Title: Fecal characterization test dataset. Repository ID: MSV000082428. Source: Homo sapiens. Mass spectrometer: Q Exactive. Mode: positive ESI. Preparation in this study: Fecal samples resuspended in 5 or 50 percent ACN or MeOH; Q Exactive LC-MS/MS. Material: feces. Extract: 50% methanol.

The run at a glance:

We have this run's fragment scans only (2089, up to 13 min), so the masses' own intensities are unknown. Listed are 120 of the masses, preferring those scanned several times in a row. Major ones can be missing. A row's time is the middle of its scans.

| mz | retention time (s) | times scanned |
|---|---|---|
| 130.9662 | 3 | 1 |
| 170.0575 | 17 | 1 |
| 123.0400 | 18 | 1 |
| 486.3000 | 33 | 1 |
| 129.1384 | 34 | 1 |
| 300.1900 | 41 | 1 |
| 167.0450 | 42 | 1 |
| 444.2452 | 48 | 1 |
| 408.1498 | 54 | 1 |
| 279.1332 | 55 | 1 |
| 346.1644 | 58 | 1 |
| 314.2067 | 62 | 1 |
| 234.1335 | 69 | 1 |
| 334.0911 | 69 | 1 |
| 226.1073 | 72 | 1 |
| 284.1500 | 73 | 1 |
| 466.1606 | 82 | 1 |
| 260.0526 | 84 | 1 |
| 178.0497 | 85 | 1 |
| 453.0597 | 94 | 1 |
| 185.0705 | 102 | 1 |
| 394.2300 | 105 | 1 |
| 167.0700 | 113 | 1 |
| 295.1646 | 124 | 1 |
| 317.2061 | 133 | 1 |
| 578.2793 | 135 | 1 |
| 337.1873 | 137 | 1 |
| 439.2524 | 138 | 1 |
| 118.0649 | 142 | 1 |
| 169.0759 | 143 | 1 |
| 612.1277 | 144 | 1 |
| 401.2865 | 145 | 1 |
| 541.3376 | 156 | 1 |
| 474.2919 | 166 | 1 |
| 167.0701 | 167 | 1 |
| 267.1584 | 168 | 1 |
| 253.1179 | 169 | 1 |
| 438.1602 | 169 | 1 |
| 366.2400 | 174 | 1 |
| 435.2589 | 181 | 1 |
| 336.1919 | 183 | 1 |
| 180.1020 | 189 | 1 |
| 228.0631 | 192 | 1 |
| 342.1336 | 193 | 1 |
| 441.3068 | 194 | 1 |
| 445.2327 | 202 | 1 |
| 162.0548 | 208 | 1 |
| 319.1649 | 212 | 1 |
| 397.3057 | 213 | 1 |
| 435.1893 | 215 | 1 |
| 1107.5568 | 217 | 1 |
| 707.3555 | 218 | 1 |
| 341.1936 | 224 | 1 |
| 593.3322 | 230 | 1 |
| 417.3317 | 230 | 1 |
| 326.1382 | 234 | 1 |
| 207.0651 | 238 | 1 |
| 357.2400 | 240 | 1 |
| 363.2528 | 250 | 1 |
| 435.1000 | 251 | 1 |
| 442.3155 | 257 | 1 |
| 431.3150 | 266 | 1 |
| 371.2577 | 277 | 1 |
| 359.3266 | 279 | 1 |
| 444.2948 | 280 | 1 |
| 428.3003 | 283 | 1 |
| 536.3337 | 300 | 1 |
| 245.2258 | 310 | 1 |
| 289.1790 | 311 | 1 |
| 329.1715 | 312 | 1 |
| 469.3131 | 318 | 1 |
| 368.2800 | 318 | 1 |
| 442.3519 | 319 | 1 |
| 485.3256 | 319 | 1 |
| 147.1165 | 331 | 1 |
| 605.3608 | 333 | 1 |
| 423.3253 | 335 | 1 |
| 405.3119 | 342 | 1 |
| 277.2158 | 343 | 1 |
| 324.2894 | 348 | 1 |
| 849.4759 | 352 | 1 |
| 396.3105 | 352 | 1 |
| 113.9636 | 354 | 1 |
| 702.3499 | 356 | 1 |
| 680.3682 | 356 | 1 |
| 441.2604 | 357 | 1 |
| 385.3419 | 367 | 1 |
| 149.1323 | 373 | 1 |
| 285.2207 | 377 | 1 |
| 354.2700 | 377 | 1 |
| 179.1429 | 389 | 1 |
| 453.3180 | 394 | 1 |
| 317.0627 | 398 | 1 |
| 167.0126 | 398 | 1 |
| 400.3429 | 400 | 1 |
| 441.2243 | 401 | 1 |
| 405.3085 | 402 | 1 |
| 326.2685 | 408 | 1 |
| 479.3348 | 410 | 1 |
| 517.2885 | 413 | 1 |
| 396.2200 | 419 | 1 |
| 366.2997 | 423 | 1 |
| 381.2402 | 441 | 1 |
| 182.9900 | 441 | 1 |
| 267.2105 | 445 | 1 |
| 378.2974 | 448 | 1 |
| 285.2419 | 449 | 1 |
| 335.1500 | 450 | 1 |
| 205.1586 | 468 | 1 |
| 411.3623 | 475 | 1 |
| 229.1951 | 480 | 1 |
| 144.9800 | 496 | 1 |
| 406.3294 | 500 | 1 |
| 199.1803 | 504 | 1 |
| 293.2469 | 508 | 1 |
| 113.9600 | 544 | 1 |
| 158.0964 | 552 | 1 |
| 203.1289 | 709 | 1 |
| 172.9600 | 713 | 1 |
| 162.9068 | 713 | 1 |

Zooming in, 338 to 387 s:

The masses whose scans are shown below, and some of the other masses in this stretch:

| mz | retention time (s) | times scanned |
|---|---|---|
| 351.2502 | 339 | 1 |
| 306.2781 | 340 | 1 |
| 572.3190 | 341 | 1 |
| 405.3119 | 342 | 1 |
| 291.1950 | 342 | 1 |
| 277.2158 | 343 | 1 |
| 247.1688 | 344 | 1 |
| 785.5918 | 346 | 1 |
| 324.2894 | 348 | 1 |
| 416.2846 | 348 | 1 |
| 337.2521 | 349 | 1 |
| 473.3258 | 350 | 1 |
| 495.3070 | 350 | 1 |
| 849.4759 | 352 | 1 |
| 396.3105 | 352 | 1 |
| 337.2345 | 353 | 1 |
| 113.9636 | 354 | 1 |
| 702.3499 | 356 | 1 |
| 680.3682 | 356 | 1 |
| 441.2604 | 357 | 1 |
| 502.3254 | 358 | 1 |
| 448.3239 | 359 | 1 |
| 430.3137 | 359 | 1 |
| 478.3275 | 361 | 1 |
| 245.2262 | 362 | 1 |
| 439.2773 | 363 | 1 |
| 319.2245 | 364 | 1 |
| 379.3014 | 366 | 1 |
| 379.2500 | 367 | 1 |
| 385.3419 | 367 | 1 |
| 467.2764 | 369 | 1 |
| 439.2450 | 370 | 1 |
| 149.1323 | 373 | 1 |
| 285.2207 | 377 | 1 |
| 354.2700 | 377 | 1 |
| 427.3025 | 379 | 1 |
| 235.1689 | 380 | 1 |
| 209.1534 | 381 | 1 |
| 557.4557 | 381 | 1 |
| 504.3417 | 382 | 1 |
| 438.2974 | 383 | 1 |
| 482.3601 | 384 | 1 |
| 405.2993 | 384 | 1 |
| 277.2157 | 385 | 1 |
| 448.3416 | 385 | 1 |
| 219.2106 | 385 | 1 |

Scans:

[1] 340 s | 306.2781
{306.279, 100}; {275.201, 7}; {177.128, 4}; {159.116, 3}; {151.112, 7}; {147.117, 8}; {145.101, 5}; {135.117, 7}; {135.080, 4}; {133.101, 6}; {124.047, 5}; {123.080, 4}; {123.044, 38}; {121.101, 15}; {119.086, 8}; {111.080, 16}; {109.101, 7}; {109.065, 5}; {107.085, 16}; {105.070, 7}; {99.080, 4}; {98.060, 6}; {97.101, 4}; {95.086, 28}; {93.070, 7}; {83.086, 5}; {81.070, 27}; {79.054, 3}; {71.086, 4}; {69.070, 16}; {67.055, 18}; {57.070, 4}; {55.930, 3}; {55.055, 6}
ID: Best ion formula, uncertain: C20H36NO+. (p = 0.80).
Peaks:
  55.055: C4H7+
  57.070: C4H9+
  67.055: C5H7+
  69.070: C5H9+
  71.086: C5H11+
  79.054: C6H7+
  81.070: C6H9+
  83.086: C6H11+
  93.070: C7H9+
  95.086: C7H11+
  97.101: C7H13+
  98.060: C5H8NO+
  99.080: C6H11O+
  105.070: C8H9+
  107.085: C8H11+
  109.065: C7H9O+
  109.101: C8H13+
  111.080: C7H11O+
  119.086: C9H11+
  121.101: C9H13+
  123.080: C8H11O+
  133.101: C10H13+
  135.080: C9H11O+
  135.117: C10H15+
  145.101: C11H13+
  147.117: C11H15+
  151.112: C10H15O+
  159.116: C12H15+
  177.128: C12H17O+
  306.279: precursor

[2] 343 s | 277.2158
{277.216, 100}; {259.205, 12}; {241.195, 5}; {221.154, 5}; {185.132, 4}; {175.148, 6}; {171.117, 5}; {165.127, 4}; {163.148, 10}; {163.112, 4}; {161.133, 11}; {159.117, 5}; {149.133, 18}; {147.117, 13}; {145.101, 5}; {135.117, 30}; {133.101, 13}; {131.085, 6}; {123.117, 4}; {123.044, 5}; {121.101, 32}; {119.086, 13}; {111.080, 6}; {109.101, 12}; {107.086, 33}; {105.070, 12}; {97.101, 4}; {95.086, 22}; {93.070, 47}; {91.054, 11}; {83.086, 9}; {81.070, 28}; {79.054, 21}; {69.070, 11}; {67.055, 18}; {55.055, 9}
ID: Ion formula C18H29O2+; adduct and structure open. (p = 1.00).
Peaks:
  55.055: C4H7+
  67.055: C5H7+
  69.070: C5H9+
  79.054: C6H7+
  81.070: C6H9+
  83.086: C6H11+
  91.054: C7H7+
  93.070: C7H9+
  95.086: C7H11+
  97.101: C7H13+
  105.070: C8H9+
  107.086: C8H11+
  109.101: C8H13+
  111.080: C7H11O+
  119.086: C9H11+
  121.101: C9H13+
  123.044: C7H7O2+
  123.117: C9H15+
  131.085: C10H11+
  133.101: C10H13+
  135.117: C10H15+
  145.101: C11H13+
  147.117: C11H15+
  149.133: C11H17+
  159.117: C12H15+
  161.133: C12H17+
  163.112: C11H15O+
  163.148: C12H19+
  165.127: C11H17O+
  175.148: C13H19+
  221.154: C14H21O2+
  241.195: C18H25+
  259.205: C18H27O+
  277.216: precursor

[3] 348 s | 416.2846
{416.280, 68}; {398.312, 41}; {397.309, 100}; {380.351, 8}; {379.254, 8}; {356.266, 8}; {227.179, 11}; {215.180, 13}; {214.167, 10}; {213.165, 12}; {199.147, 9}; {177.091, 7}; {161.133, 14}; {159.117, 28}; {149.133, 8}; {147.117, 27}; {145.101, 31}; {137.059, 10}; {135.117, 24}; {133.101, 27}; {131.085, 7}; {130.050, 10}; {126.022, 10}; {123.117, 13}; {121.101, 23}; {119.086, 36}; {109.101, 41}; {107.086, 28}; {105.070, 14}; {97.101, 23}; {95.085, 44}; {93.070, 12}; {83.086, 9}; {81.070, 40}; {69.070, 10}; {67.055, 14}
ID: Fragments with one fitting formula: 161.133 C12H17+, 159.117 C12H15+, 149.133 C11H17+, 147.117 C11H15+, 145.101 C11H13+, 135.117 C10H15+, 133.101 C10H13+, 131.085 C10H11+, 130.050 C5H8NO3+, 123.117 C9H15+, 121.101 C9H13+, 119.086 C9H11+, 109.101 C8H13+, 107.086 C8H11+, 105.070 C8H9+, 97.101 C7H13+, 95.085 C7H11+, 93.070 C7H9+, 83.086 C6H11+, 81.070 C6H9+, 69.070 C5H9+, 67.055 C5H7+.

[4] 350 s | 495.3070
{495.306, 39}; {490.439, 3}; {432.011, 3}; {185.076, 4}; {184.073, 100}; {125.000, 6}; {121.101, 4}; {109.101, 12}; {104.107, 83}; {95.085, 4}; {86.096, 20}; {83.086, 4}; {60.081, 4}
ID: Fragments with one fitting formula: 109.101 C8H13+, 104.107 C5H14NO+, 86.096 C5H12N+.

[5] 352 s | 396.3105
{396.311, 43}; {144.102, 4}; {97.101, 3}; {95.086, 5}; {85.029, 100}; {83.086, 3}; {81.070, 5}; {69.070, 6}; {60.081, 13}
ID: Fragments are those of a acylcarnitine. Mass fits CAR 16:2, C23H41NO4, as [M+H]+.
Peaks:
  60.081: C3H10N+
  69.070: C5H9+
  81.070: C6H9+
  85.029: C4H5O2+
  95.086: C7H11+
  396.311: precursor

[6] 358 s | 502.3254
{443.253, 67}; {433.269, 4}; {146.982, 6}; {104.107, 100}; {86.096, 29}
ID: Ion C24H50NNaO6P+, likely [M+Na]+ of C24H50NO6P; structure open. (p = 1.00). Class: Glycerophospholipids.
Peaks:
  86.096: C5H12N+
  104.107: C5H14NO+
  146.982: C2H5NaO4P+
  443.253: C21H41NaO6P+

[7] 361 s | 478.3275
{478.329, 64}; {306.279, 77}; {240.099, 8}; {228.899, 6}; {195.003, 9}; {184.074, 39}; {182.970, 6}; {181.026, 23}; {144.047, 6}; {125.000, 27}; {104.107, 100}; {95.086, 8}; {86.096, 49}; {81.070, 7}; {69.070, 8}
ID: Ion C24H49NO6P+, likely [M+H]+ of C24H48NO6P; structure open. (p = 0.89). Class: Glycerophospholipids.
Peaks:
  69.070: C5H9+
  81.070: C6H9+
  86.096: C5H12N+
  95.086: C7H11+
  104.107: C5H14NO+
  125.000: C2H6O4P+
  181.026: C5H10O5P+
  184.074: C5H15NO4P+
  240.099: C8H19NO5P+
  306.279: C20H36NO+
  478.329: precursor

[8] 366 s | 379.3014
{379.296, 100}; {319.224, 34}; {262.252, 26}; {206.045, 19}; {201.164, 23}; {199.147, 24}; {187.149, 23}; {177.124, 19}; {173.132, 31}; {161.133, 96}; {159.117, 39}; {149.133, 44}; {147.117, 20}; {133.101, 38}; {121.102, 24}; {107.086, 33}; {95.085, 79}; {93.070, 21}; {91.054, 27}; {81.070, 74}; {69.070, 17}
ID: Fragments with one fitting formula: 173.132 C13H17+, 161.133 C12H17+, 159.117 C12H15+, 149.133 C11H17+, 147.117 C11H15+, 133.101 C10H13+, 121.102 C9H13+, 107.086 C8H11+, 95.085 C7H11+, 93.070 C7H9+, 91.054 C7H7+, 81.070 C6H9+, 69.070 C5H9+.

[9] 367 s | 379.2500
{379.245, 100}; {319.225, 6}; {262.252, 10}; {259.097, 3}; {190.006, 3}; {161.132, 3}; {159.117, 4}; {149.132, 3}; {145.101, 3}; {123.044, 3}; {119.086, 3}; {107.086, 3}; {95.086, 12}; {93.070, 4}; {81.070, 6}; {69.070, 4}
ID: Candidate ion formulas, none certain: C22H36ClN2O+ 0.15. Fragments with one fitting formula: 161.132 C12H17+, 159.117 C12H15+, 149.132 C11H17+, 145.101 C11H13+, 123.044 C7H7O2+, 107.086 C8H11+, 95.086 C7H11+, 93.070 C7H9+, 81.070 C6H9+, 69.070 C5H9+.

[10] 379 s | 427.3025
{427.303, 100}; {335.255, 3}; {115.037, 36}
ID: Ion C22H44NaO6+, likely [M+Na]+ of C22H44O6; structure open. (p = 0.98).
Peaks:
  115.037: C3H8NaO3+
  335.255: C19H36NaO3+
  427.303: precursor

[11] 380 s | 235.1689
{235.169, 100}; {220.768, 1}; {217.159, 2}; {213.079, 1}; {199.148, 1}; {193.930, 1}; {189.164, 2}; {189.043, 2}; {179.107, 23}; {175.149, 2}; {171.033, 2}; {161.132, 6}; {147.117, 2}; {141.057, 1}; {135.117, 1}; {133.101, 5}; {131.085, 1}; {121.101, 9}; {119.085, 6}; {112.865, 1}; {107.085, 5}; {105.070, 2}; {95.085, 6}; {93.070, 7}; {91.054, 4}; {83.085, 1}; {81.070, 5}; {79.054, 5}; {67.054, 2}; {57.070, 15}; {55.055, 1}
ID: Ion formula C15H23O2+; adduct and structure open. (p = 1.00).
Peaks:
  55.055: C4H7+
  57.070: C4H9+
  67.054: C5H7+
  79.054: C6H7+
  81.070: C6H9+
  83.085: C6H11+
  91.054: C7H7+
  93.070: C7H9+
  95.085: C7H11+
  105.070: C8H9+
  107.085: C8H11+
  119.085: C9H11+
  121.101: C9H13+
  131.085: C10H11+
  133.101: C10H13+
  135.117: C10H15+
  147.117: C11H15+
  161.132: C12H17+
  175.149: C13H19+
  179.107: C11H15O2+
  189.164: C14H21+
  199.148: C15H19+
  217.159: C15H21O+
  235.169: precursor

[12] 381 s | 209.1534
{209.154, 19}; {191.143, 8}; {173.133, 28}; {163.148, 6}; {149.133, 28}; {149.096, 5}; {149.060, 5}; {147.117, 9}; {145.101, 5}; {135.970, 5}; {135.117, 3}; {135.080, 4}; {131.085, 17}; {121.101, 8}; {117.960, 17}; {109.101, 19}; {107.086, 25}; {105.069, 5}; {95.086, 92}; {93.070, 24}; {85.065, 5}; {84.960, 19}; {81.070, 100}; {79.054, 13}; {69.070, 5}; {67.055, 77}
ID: Ion formula C13H21O2+; adduct and structure open. (p = 1.00).
Peaks:
  67.055: C5H7+
  69.070: C5H9+
  79.054: C6H7+
  81.070: C6H9+
  85.065: C5H9O+
  93.070: C7H9+
  95.086: C7H11+
  105.069: C8H9+
  107.086: C8H11+
  109.101: C8H13+
  121.101: C9H13+
  131.085: C10H11+
  135.080: C9H11O+
  145.101: C11H13+
  147.117: C11H15+
  149.096: C10H13O+
  149.133: C11H17+
  163.148: C12H19+
  173.133: C13H17+
  191.143: C13H19O+
  209.154: precursor

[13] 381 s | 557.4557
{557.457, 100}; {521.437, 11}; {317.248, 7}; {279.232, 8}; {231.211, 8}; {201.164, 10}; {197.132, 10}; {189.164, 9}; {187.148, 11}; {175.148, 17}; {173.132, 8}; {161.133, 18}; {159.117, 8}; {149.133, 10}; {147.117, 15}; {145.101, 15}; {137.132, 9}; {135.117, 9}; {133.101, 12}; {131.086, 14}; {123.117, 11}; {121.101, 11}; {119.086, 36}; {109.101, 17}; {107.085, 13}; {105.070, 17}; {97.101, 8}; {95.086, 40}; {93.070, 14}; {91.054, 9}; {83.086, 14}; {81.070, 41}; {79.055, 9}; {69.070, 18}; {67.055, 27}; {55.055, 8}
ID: Ion formula C36H61O4+; adduct and structure open. (p = 1.00). Class: Fatty Acyls.
Peaks:
  55.055: C4H7+
  67.055: C5H7+
  69.070: C5H9+
  79.055: C6H7+
  81.070: C6H9+
  83.086: C6H11+
  91.054: C7H7+
  93.070: C7H9+
  95.086: C7H11+
  97.101: C7H13+
  105.070: C8H9+
  107.085: C8H11+
  109.101: C8H13+
  119.086: C9H11+
  121.101: C9H13+
  123.117: C9H15+
  131.086: C10H11+
  133.101: C10H13+
  135.117: C10H15+
  137.132: C10H17+
  145.101: C11H13+
  147.117: C11H15+
  149.133: C11H17+
  159.117: C12H15+
  161.133: C12H17+
  173.132: C13H17+
  175.148: C13H19+
  187.148: C14H19+
  189.164: C14H21+
  197.132: C15H17+
  201.164: C15H21+
  231.211: C17H27+
  279.232: C18H31O2+
  317.248: C21H33O2+
  521.437: C36H57O2+
  557.457: precursor

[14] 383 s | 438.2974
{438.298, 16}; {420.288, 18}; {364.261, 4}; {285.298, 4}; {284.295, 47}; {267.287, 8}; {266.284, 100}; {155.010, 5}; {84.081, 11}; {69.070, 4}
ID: LPE O-16:1, C21H44NO6P, [M+H]+ (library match).
Peaks:
  84.081: C5H10N+
  155.010: C3H8O5P+
  266.284: C18H36N+
  284.295: C18H38NO+
  364.261: C18H39NO4P+
  420.288: C21H43NO5P+
  438.298: precursor

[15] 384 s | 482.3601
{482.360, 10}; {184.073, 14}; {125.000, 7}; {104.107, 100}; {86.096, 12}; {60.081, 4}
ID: [M+H]+ of LPC O-16:0, C24H52NO6P; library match, given at the level the spectrum supports. Belongs to ether lysophosphatidylcholine.
Peaks:
  60.081: C3H10N+
  86.096: C5H12N+
  104.107: C5H14NO+
  125.000: C2H6O4P+
  184.073: C5H15NO4P+
  482.360: precursor

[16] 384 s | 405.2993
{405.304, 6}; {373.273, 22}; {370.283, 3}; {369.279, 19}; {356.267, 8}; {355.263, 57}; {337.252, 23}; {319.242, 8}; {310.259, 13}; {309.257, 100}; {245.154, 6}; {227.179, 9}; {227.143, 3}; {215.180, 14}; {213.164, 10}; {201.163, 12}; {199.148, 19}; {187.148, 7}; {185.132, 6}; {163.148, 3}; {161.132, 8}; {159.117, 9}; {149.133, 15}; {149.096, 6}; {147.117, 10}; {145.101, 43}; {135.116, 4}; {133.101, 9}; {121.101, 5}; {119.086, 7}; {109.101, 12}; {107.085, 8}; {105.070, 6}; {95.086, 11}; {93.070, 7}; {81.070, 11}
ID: C25H40O4, seen as [M+H]+. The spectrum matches methyl (3alpha)-3-hydroxy-12-oxocholan-24-oate, COC(=O)CCC(C)C1CCC2C3CCC4CC(O)CCC4(C)C3CC(=O)C12C (MSI level 2).
Peaks:
  81.070: C6H9+
  93.070: C7H9+
  95.086: C7H11+
  105.070: C8H9+
  107.085: C8H11+
  109.101: C8H13+
  119.086: C9H11+
  121.101: C9H13+
  133.101: C10H13+
  135.116: C10H15+
  145.101: C11H13+
  147.117: C11H15+
  149.133: C11H17+
  159.117: C12H15+
  161.132: C12H17+
  163.148: C12H19+
  185.132: C14H17+
  187.148: C14H19+
  199.148: C15H19+
  201.163: C15H21+
  213.164: C16H21+
  215.180: C16H23+
  227.179: C17H23+
  245.154: C16H21O2+
  309.257: C23H33+
  319.242: C24H31+
  337.252: C24H33O+
  355.263: C24H35O2+
  369.279: C25H37O2+
  373.273: C24H37O3+
  405.304: precursor

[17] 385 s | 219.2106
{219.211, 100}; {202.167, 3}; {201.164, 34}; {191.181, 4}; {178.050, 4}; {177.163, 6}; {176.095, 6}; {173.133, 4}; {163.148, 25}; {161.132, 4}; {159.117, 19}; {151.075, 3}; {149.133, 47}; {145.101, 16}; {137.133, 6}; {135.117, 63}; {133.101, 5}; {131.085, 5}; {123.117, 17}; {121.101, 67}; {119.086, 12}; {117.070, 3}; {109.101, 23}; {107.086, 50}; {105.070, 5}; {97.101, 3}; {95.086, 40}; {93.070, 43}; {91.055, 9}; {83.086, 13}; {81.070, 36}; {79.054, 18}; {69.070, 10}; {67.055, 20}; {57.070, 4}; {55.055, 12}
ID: Ion formula C16H27+; adduct and structure open. (p = 1.00).
Peaks:
  55.055: C4H7+
  57.070: C4H9+
  67.055: C5H7+
  69.070: C5H9+
  79.054: C6H7+
  81.070: C6H9+
  83.086: C6H11+
  91.055: C7H7+
  93.070: C7H9+
  95.086: C7H11+
  97.101: C7H13+
  105.070: C8H9+
  107.086: C8H11+
  109.101: C8H13+
  119.086: C9H11+
  121.101: C9H13+
  123.117: C9H15+
  133.101: C10H13+
  135.117: C10H15+
  137.133: C10H17+
  149.133: C11H17+
  161.132: C12H17+
  163.148: C12H19+
  177.163: C13H21+
  219.211: precursor

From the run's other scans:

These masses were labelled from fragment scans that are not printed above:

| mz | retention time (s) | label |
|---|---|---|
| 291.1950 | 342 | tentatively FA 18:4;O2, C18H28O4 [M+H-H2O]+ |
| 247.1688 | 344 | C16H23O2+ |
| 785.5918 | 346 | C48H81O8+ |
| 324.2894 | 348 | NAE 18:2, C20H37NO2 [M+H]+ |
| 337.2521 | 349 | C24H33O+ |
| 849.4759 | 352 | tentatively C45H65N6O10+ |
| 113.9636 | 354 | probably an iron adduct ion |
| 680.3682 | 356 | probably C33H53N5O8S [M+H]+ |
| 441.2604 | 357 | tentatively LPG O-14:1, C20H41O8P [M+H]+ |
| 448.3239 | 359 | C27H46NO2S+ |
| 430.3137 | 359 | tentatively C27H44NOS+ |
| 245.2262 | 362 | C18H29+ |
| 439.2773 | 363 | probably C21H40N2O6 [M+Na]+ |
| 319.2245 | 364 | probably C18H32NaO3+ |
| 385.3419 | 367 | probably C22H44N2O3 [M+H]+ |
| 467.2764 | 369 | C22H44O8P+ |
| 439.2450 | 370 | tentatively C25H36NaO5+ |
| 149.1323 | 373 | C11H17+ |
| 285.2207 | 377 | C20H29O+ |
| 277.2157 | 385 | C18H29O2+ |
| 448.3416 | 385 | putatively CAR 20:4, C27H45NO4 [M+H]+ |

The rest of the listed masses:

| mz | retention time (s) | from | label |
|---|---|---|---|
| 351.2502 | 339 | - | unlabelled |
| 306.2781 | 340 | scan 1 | tentatively C20H36NO+ |
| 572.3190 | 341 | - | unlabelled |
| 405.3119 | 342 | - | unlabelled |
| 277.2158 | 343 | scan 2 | C18H29O2+ |
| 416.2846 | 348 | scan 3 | unlabelled |
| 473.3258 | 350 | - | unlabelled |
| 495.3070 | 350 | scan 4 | unlabelled |
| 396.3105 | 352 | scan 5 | CAR 16:2, C23H41NO4 [M+H]+ |
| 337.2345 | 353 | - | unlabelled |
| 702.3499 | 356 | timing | probably [M+Na]+ of the molecule that gives 680.3682 (C33H53N5O8S) |
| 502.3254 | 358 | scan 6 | probably C24H50NO6P [M+Na]+ |
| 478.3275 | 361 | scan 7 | probably C24H48NO6P [M+H]+ |
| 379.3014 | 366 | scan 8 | unlabelled |
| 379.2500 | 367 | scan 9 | unlabelled |
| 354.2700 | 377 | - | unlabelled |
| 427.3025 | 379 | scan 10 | probably C22H44O6 [M+Na]+ |
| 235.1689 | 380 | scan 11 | C15H23O2+ |
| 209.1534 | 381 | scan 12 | C13H21O2+ |
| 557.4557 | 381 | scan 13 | C36H61O4+ |
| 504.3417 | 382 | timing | probably [M+Na]+ of the molecule that gives 482.3601 (putatively LPC O-16:0) |
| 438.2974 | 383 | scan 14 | putatively LPE O-16:1, C21H44NO6P [M+H]+ |
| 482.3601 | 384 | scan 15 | putatively LPC O-16:0, C24H52NO6P [M+H]+ |
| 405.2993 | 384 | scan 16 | putatively methyl (3alpha)-3-hydroxy-12-oxocholan-24-oate, C25H40O4 [M+H]+ |
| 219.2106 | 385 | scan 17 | C16H27+ |

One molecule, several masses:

- At 356 s, 2 masses probably come from one molecule, C33H53N5O8S: 680.3682 [M+H]+ and 702.3499 [M+Na]+.
- At 384 s, 2 masses probably come from one molecule, putatively LPC O-16:0 (C24H52NO6P): 482.3601 [M+H]+ and 504.3417 [M+Na]+.